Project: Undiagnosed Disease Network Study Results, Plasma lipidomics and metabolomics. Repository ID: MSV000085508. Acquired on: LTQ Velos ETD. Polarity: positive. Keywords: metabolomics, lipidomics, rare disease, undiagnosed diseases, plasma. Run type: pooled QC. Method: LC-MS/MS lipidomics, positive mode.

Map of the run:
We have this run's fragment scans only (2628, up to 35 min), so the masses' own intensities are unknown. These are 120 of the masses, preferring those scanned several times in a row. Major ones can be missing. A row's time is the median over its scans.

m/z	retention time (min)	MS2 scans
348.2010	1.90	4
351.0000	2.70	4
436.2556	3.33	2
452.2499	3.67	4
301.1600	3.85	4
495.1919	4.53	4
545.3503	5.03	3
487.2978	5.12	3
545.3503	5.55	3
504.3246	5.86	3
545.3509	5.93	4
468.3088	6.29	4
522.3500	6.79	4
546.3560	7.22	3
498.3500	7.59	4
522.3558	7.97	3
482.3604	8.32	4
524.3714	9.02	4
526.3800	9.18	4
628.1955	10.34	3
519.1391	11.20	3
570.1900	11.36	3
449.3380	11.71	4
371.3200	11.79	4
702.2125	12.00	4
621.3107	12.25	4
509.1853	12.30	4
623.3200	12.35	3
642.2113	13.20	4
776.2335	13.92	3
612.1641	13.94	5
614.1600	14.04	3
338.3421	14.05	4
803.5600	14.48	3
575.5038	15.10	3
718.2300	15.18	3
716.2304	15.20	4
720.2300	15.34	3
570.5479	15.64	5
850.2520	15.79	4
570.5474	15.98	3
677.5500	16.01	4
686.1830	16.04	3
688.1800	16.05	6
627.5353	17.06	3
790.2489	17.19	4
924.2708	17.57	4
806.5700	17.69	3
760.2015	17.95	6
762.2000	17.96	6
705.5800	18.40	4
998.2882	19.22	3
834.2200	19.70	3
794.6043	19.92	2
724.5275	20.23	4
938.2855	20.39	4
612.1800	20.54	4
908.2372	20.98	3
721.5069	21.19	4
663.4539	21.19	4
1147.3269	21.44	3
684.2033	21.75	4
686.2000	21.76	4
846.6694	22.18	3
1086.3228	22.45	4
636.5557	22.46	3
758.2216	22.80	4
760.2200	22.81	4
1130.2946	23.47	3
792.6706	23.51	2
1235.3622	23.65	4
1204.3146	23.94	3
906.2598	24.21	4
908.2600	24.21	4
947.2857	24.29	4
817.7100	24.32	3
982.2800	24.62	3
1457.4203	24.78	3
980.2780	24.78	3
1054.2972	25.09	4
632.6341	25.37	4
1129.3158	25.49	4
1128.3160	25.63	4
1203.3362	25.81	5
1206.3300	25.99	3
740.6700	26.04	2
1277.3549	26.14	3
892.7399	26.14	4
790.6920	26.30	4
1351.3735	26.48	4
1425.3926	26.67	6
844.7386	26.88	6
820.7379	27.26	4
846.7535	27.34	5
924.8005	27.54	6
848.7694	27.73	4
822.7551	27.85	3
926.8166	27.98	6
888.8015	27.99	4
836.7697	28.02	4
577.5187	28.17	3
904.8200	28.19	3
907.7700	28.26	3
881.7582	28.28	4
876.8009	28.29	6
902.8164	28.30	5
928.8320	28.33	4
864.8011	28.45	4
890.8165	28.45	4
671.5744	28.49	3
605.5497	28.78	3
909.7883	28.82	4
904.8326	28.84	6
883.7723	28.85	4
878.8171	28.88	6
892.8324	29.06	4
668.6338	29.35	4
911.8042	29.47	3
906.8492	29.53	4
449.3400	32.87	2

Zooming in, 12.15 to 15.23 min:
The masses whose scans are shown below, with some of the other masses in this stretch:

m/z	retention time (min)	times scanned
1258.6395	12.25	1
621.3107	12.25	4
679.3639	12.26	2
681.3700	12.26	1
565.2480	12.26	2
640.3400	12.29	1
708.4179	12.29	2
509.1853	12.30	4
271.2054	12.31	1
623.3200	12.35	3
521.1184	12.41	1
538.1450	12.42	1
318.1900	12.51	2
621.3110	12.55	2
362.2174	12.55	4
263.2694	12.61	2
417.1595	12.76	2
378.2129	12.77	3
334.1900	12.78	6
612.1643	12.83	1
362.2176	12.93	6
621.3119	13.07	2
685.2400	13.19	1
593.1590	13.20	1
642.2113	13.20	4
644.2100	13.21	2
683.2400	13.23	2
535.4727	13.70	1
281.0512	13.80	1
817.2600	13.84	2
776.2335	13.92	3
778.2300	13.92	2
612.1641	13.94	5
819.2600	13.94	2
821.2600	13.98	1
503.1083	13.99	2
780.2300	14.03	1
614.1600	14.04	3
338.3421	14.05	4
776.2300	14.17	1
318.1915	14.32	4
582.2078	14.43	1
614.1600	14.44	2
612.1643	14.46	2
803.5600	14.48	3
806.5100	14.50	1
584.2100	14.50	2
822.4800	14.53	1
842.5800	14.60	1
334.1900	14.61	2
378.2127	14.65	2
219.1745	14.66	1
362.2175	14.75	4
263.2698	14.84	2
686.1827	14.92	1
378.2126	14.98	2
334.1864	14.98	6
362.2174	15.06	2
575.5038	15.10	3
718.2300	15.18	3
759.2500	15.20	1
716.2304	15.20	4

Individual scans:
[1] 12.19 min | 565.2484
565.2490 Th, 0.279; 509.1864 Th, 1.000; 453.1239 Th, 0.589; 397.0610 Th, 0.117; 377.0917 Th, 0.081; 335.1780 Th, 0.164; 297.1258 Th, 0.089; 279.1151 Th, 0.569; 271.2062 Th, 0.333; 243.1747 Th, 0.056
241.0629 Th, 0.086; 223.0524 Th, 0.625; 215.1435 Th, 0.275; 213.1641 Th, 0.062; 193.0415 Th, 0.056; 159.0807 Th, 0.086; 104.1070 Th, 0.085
Best ion formula, uncertain: C29H43O7P2+. Estimated probability 0.58.
Peaks:
  159.0807 C11H11O+
  213.1641 C16H21+
  215.1435 C15H19O+
  223.0524 C11H12O3P+
  241.0629 C11H14O4P+
  243.1747 C17H23O+
  271.2062 C19H27O+
  279.1151 C15H20O3P+
  297.1258 C15H22O4P+
  377.0917 C15H23O7P2+
  397.0610 C17H19O7P2+
  453.1239 C21H27O7P2+
  509.1864 C25H35O7P2+
  565.2490 C29H43O7P2+ precursor

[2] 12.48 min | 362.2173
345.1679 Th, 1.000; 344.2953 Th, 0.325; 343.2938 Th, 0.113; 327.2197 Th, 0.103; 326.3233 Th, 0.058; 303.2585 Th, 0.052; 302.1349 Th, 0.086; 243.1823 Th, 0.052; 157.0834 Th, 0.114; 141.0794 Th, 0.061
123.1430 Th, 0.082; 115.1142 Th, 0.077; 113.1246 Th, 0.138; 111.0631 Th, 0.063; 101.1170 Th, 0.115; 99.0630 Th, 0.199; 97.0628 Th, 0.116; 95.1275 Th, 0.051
Composition C17H32NO7+; not identified further. This scan alone may not settle the call.

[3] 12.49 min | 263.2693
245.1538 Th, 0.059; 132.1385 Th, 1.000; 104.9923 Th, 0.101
Best ion formula, uncertain: C14H35N2O2+. Estimated probability 0.74.
Peaks:
  132.1385 C7H18NO+

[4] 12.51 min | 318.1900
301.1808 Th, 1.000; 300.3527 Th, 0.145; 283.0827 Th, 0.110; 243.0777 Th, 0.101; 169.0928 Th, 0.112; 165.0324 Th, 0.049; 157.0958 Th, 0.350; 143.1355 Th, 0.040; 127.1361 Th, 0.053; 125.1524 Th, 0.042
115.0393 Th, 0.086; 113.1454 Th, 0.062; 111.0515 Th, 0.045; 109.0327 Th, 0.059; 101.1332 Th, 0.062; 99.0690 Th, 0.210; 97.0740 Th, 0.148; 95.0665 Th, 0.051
Composition C15H28NO6+; not identified further. This scan alone may not settle the call. Some main peaks are unassigned, so the spectrum may be mixed.

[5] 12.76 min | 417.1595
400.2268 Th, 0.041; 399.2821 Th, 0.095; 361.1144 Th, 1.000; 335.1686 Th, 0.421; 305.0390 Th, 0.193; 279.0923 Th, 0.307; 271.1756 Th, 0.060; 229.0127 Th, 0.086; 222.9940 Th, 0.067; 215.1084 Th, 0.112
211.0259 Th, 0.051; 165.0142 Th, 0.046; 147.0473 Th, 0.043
Best ion formula, uncertain: C19H31O6P2+. This scan alone may not settle the call.

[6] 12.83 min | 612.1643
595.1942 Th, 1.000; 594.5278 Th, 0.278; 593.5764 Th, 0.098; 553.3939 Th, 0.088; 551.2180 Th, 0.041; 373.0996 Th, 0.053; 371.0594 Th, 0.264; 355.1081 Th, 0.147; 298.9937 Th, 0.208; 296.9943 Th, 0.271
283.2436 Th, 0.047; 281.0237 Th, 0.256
Likely siloxane background ion. This scan alone may not settle the call. Estimated probability 0.92.

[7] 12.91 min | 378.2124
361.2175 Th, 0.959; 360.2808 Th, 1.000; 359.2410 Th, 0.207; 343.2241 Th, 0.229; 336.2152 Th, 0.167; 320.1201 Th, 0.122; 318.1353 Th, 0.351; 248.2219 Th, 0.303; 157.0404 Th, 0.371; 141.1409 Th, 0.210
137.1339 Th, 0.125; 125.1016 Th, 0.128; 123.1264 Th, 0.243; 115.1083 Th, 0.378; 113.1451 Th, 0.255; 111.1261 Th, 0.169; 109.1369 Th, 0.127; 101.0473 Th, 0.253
Best ion formula, uncertain: C17H32NO8+. This scan alone may not settle the call.

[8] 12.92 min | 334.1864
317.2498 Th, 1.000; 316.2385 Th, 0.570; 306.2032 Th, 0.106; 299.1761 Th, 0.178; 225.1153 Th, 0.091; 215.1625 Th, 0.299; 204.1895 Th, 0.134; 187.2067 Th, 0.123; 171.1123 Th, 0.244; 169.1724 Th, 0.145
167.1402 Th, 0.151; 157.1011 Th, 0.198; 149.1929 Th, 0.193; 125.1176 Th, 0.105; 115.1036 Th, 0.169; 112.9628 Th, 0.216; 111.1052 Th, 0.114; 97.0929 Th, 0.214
Best ion formula, uncertain: C15H28NO7+. This scan alone may not settle the call.

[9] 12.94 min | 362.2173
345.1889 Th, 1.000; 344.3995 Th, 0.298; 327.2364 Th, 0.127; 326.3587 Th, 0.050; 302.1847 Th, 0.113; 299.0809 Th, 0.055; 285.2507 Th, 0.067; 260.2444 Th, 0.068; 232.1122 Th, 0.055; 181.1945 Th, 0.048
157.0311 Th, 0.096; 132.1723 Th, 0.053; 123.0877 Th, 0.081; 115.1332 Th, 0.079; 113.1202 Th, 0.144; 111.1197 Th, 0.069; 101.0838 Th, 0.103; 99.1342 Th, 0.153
Composition C17H32NO7+; not identified further. This scan alone may not settle the call.

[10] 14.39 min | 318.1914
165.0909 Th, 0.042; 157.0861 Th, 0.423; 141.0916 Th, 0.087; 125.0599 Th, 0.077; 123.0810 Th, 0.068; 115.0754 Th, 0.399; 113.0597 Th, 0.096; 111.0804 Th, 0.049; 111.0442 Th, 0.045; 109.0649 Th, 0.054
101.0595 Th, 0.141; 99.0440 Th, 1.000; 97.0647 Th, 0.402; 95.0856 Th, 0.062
Ion C15H28NO6+, likely [M+NH4]+ of C15H24O6; structure open. Estimated probability 0.87.
Ranked candidates for C15H24O6 [M+NH4]+:
  CC=COC1C(C2COC(C)(C)O2)OC2OC(C)(C)OC21 (0.11)
  none of these (0.89)
Peaks:
  95.0856 C7H11+
  97.0647 C6H9O+
  99.0440 C5H7O2+
  101.0595 C5H9O2+
  109.0649 C7H9O+
  111.0442 C6H7O2+
  111.0804 C7H11O+
  113.0597 C6H9O2+
  115.0754 C6H11O2+
  123.0810 C8H11O+
  125.0599 C7H9O2+
  141.0916 C8H13O2+
  157.0861 C8H13O3+
  165.0909 C10H13O2+

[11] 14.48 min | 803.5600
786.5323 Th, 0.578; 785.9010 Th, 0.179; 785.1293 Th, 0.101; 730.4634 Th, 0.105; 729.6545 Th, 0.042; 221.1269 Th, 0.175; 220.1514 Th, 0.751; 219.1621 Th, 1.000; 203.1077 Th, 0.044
Best ion formula, uncertain: C48H73N4O6+. What was isolated is the M+2 isotope of that ion. Estimated probability 0.51.

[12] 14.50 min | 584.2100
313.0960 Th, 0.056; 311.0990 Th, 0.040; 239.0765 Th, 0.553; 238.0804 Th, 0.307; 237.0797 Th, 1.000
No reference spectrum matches. Formula candidates: C28H35NNaO11+, score 0.19.

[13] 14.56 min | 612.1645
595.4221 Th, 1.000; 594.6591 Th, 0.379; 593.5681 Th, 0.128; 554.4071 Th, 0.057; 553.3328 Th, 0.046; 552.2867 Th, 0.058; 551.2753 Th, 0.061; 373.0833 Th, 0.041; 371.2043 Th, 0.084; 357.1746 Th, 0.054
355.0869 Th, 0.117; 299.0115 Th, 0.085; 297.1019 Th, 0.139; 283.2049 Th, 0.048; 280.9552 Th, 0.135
Likely siloxane background ion. This scan alone may not settle the call. Estimated probability 0.93.

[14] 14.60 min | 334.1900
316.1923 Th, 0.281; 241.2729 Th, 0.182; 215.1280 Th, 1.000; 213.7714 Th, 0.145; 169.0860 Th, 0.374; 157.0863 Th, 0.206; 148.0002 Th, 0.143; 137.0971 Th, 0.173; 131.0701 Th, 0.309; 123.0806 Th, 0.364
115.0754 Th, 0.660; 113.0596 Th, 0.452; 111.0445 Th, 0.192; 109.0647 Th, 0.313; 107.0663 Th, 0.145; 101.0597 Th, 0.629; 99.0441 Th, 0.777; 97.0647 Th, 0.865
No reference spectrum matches. Formula: undetermined. By mass alone: 157.0863 C8H13O3+, 137.0971 C9H13O+, 111.0445 C6H7O2+.

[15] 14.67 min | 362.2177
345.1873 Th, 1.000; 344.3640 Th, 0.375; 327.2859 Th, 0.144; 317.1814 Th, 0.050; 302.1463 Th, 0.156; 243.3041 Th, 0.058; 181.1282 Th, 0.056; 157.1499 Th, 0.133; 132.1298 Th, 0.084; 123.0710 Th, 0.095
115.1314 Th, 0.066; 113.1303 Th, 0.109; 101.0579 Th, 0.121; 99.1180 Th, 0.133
Composition C17H32NO7+; not identified further. This scan alone may not settle the call.

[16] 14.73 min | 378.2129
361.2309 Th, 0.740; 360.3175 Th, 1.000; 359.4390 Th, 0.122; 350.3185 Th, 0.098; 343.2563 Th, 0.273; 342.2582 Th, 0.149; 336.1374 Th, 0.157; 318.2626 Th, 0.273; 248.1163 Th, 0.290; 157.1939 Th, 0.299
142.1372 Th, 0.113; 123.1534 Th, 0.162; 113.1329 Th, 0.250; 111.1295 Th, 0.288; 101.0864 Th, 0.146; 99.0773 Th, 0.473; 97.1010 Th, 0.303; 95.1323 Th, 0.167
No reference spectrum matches. Formula: undetermined. By mass alone: 113.1329 C8H17+, 97.1010 C7H13+.

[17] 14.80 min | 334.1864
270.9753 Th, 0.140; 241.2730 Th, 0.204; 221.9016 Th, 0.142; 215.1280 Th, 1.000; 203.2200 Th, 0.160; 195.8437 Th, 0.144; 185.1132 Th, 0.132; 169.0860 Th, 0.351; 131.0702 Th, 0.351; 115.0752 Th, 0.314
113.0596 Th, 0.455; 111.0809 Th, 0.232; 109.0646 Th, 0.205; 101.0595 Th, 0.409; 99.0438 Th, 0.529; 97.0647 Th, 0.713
Best ion formula, uncertain: C15H28NO7+. The call may need more than this one scan. Estimated probability 0.81.
Peaks:
  97.0647 C6H9O+
  99.0438 C5H7O2+
  101.0595 C5H9O2+
  109.0646 C7H9O+
  111.0809 C7H11O+
  113.0596 C6H9O2+
  115.0752 C6H11O2+
  131.0702 C6H11O3+
  169.0860 C9H13O3+
  215.1280 C11H19O4+

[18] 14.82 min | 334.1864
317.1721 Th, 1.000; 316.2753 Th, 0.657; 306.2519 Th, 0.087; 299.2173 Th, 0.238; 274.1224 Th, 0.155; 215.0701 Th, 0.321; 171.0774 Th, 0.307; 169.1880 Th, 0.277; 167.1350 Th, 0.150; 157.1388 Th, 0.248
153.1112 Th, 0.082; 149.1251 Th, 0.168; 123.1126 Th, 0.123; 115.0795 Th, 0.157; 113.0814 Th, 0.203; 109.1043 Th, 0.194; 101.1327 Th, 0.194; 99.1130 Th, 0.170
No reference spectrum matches. Formula: undetermined. By mass alone: 113.0814 C4H9N4+, 101.1327 C7H17+.

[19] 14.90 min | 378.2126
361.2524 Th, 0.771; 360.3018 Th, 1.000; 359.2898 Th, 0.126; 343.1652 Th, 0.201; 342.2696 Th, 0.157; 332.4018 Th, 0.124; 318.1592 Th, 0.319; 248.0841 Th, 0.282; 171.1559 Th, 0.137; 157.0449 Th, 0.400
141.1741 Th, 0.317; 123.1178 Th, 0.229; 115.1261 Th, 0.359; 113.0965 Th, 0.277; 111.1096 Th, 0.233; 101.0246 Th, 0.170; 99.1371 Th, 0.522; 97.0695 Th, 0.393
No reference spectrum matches. Formula: undetermined. By mass alone: 123.1178 C9H15+, 113.0965 C7H13O+.

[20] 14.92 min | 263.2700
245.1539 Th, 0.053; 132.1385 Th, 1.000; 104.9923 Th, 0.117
Best ion formula, uncertain: C14H35N2O2+. Estimated probability 0.74.
Peaks:
  132.1385 C7H18NO+

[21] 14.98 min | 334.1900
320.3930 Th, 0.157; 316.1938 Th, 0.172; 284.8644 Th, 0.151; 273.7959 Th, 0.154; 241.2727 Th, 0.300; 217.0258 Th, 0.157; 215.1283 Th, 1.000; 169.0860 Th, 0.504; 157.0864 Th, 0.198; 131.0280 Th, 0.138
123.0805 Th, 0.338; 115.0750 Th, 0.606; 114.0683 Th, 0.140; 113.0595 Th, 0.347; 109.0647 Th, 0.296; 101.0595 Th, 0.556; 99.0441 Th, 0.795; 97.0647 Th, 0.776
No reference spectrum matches. Formula: undetermined. By mass alone: 157.0864 C8H13O3+.

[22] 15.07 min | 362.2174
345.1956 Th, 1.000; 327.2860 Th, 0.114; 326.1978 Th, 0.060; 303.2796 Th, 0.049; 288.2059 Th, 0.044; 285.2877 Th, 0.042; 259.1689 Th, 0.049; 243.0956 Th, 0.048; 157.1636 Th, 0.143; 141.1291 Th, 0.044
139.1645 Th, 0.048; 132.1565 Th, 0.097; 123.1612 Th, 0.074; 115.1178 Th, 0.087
Composition C17H32NO7+; not identified further. This scan alone may not settle the call.

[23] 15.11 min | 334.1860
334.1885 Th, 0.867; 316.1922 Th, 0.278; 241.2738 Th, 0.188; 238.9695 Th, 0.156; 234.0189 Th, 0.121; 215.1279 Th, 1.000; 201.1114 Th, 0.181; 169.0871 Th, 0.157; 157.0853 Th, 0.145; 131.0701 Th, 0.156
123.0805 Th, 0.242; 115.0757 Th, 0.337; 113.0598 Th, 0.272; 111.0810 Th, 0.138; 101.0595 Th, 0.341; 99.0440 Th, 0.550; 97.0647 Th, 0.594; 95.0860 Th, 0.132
Best ion formula, uncertain: C15H28NO7+. The call may need more than this one scan. Estimated probability 0.81.
Peaks:
  95.0860 C7H11+
  97.0647 C6H9O+
  99.0440 C5H7O2+
  101.0595 C5H9O2+
  111.0810 C7H11O+
  113.0598 C6H9O2+
  115.0757 C6H11O2+
  123.0805 C8H11O+
  131.0701 C6H11O3+
  157.0853 C8H13O3+
  201.1114 C10H17O4+
  215.1279 C11H19O4+
  334.1885 C15H28NO7+ precursor

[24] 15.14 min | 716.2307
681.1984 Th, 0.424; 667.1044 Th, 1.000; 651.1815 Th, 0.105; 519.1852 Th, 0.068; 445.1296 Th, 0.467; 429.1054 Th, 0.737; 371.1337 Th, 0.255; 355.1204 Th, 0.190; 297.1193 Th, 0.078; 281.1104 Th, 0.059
Likely siloxane background ion. This scan alone may not settle the call. Estimated probability 0.93.

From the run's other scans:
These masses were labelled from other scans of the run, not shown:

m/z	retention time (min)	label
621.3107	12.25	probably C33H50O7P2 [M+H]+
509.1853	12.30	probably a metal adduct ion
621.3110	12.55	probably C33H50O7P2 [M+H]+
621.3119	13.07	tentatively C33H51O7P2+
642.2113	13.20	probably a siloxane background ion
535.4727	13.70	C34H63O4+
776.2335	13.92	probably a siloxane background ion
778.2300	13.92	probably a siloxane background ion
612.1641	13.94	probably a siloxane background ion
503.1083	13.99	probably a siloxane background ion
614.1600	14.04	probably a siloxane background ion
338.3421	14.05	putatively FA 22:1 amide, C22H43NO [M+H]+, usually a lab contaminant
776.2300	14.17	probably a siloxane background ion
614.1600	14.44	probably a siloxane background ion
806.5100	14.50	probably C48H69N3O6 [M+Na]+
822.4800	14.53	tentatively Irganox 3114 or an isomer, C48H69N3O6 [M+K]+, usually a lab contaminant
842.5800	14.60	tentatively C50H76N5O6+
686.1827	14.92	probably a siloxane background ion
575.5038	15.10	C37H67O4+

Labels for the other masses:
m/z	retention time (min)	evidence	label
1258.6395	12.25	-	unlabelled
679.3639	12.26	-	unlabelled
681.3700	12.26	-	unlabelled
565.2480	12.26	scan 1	tentatively C29H43O7P2+
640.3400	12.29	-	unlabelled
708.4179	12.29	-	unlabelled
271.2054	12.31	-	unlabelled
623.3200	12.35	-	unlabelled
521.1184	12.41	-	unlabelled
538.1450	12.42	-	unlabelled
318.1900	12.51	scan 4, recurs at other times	probably C15H28NO6+ (the spectrum may be mixed) (perhaps background, or a peak's tail)
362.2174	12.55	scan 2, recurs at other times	probably C17H32NO7+ (perhaps background, or a peak's tail)
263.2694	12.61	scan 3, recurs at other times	tentatively C14H35N2O2+ (perhaps background, or a peak's tail)
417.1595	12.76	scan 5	tentatively C19H31O6P2+
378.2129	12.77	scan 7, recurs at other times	tentatively C17H32NO8+ (perhaps background, or a peak's tail)
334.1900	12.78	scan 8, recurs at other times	tentatively C15H28NO7+ (perhaps background, or a peak's tail)
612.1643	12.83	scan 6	probably a siloxane background ion
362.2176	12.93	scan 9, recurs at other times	probably C17H32NO7+ (perhaps background, or a peak's tail)
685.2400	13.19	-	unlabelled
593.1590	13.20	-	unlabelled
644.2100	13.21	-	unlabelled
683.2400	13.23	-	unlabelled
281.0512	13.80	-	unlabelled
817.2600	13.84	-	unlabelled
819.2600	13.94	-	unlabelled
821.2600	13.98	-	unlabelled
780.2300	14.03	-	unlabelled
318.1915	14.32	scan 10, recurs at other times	probably C15H24O6 [M+NH4]+ (perhaps background, or a peak's tail)
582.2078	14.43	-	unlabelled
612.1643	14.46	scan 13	probably a siloxane background ion
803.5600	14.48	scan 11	perhaps an isotope peak of C48H73N4O6+
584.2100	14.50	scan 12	unlabelled
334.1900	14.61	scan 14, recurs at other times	unlabelled (perhaps background, or a peak's tail)
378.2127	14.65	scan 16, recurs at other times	unlabelled (perhaps background, or a peak's tail)
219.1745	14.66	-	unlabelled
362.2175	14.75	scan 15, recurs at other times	probably C17H32NO7+ (perhaps background, or a peak's tail)
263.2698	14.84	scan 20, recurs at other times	tentatively C14H35N2O2+ (perhaps background, or a peak's tail)
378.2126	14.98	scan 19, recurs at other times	unlabelled (perhaps background, or a peak's tail)
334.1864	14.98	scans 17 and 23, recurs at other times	tentatively C15H28NO7+ (perhaps background, or a peak's tail)
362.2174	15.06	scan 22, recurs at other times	probably C17H32NO7+ (perhaps background, or a peak's tail)
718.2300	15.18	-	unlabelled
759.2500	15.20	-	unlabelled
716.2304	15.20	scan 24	probably a siloxane background ion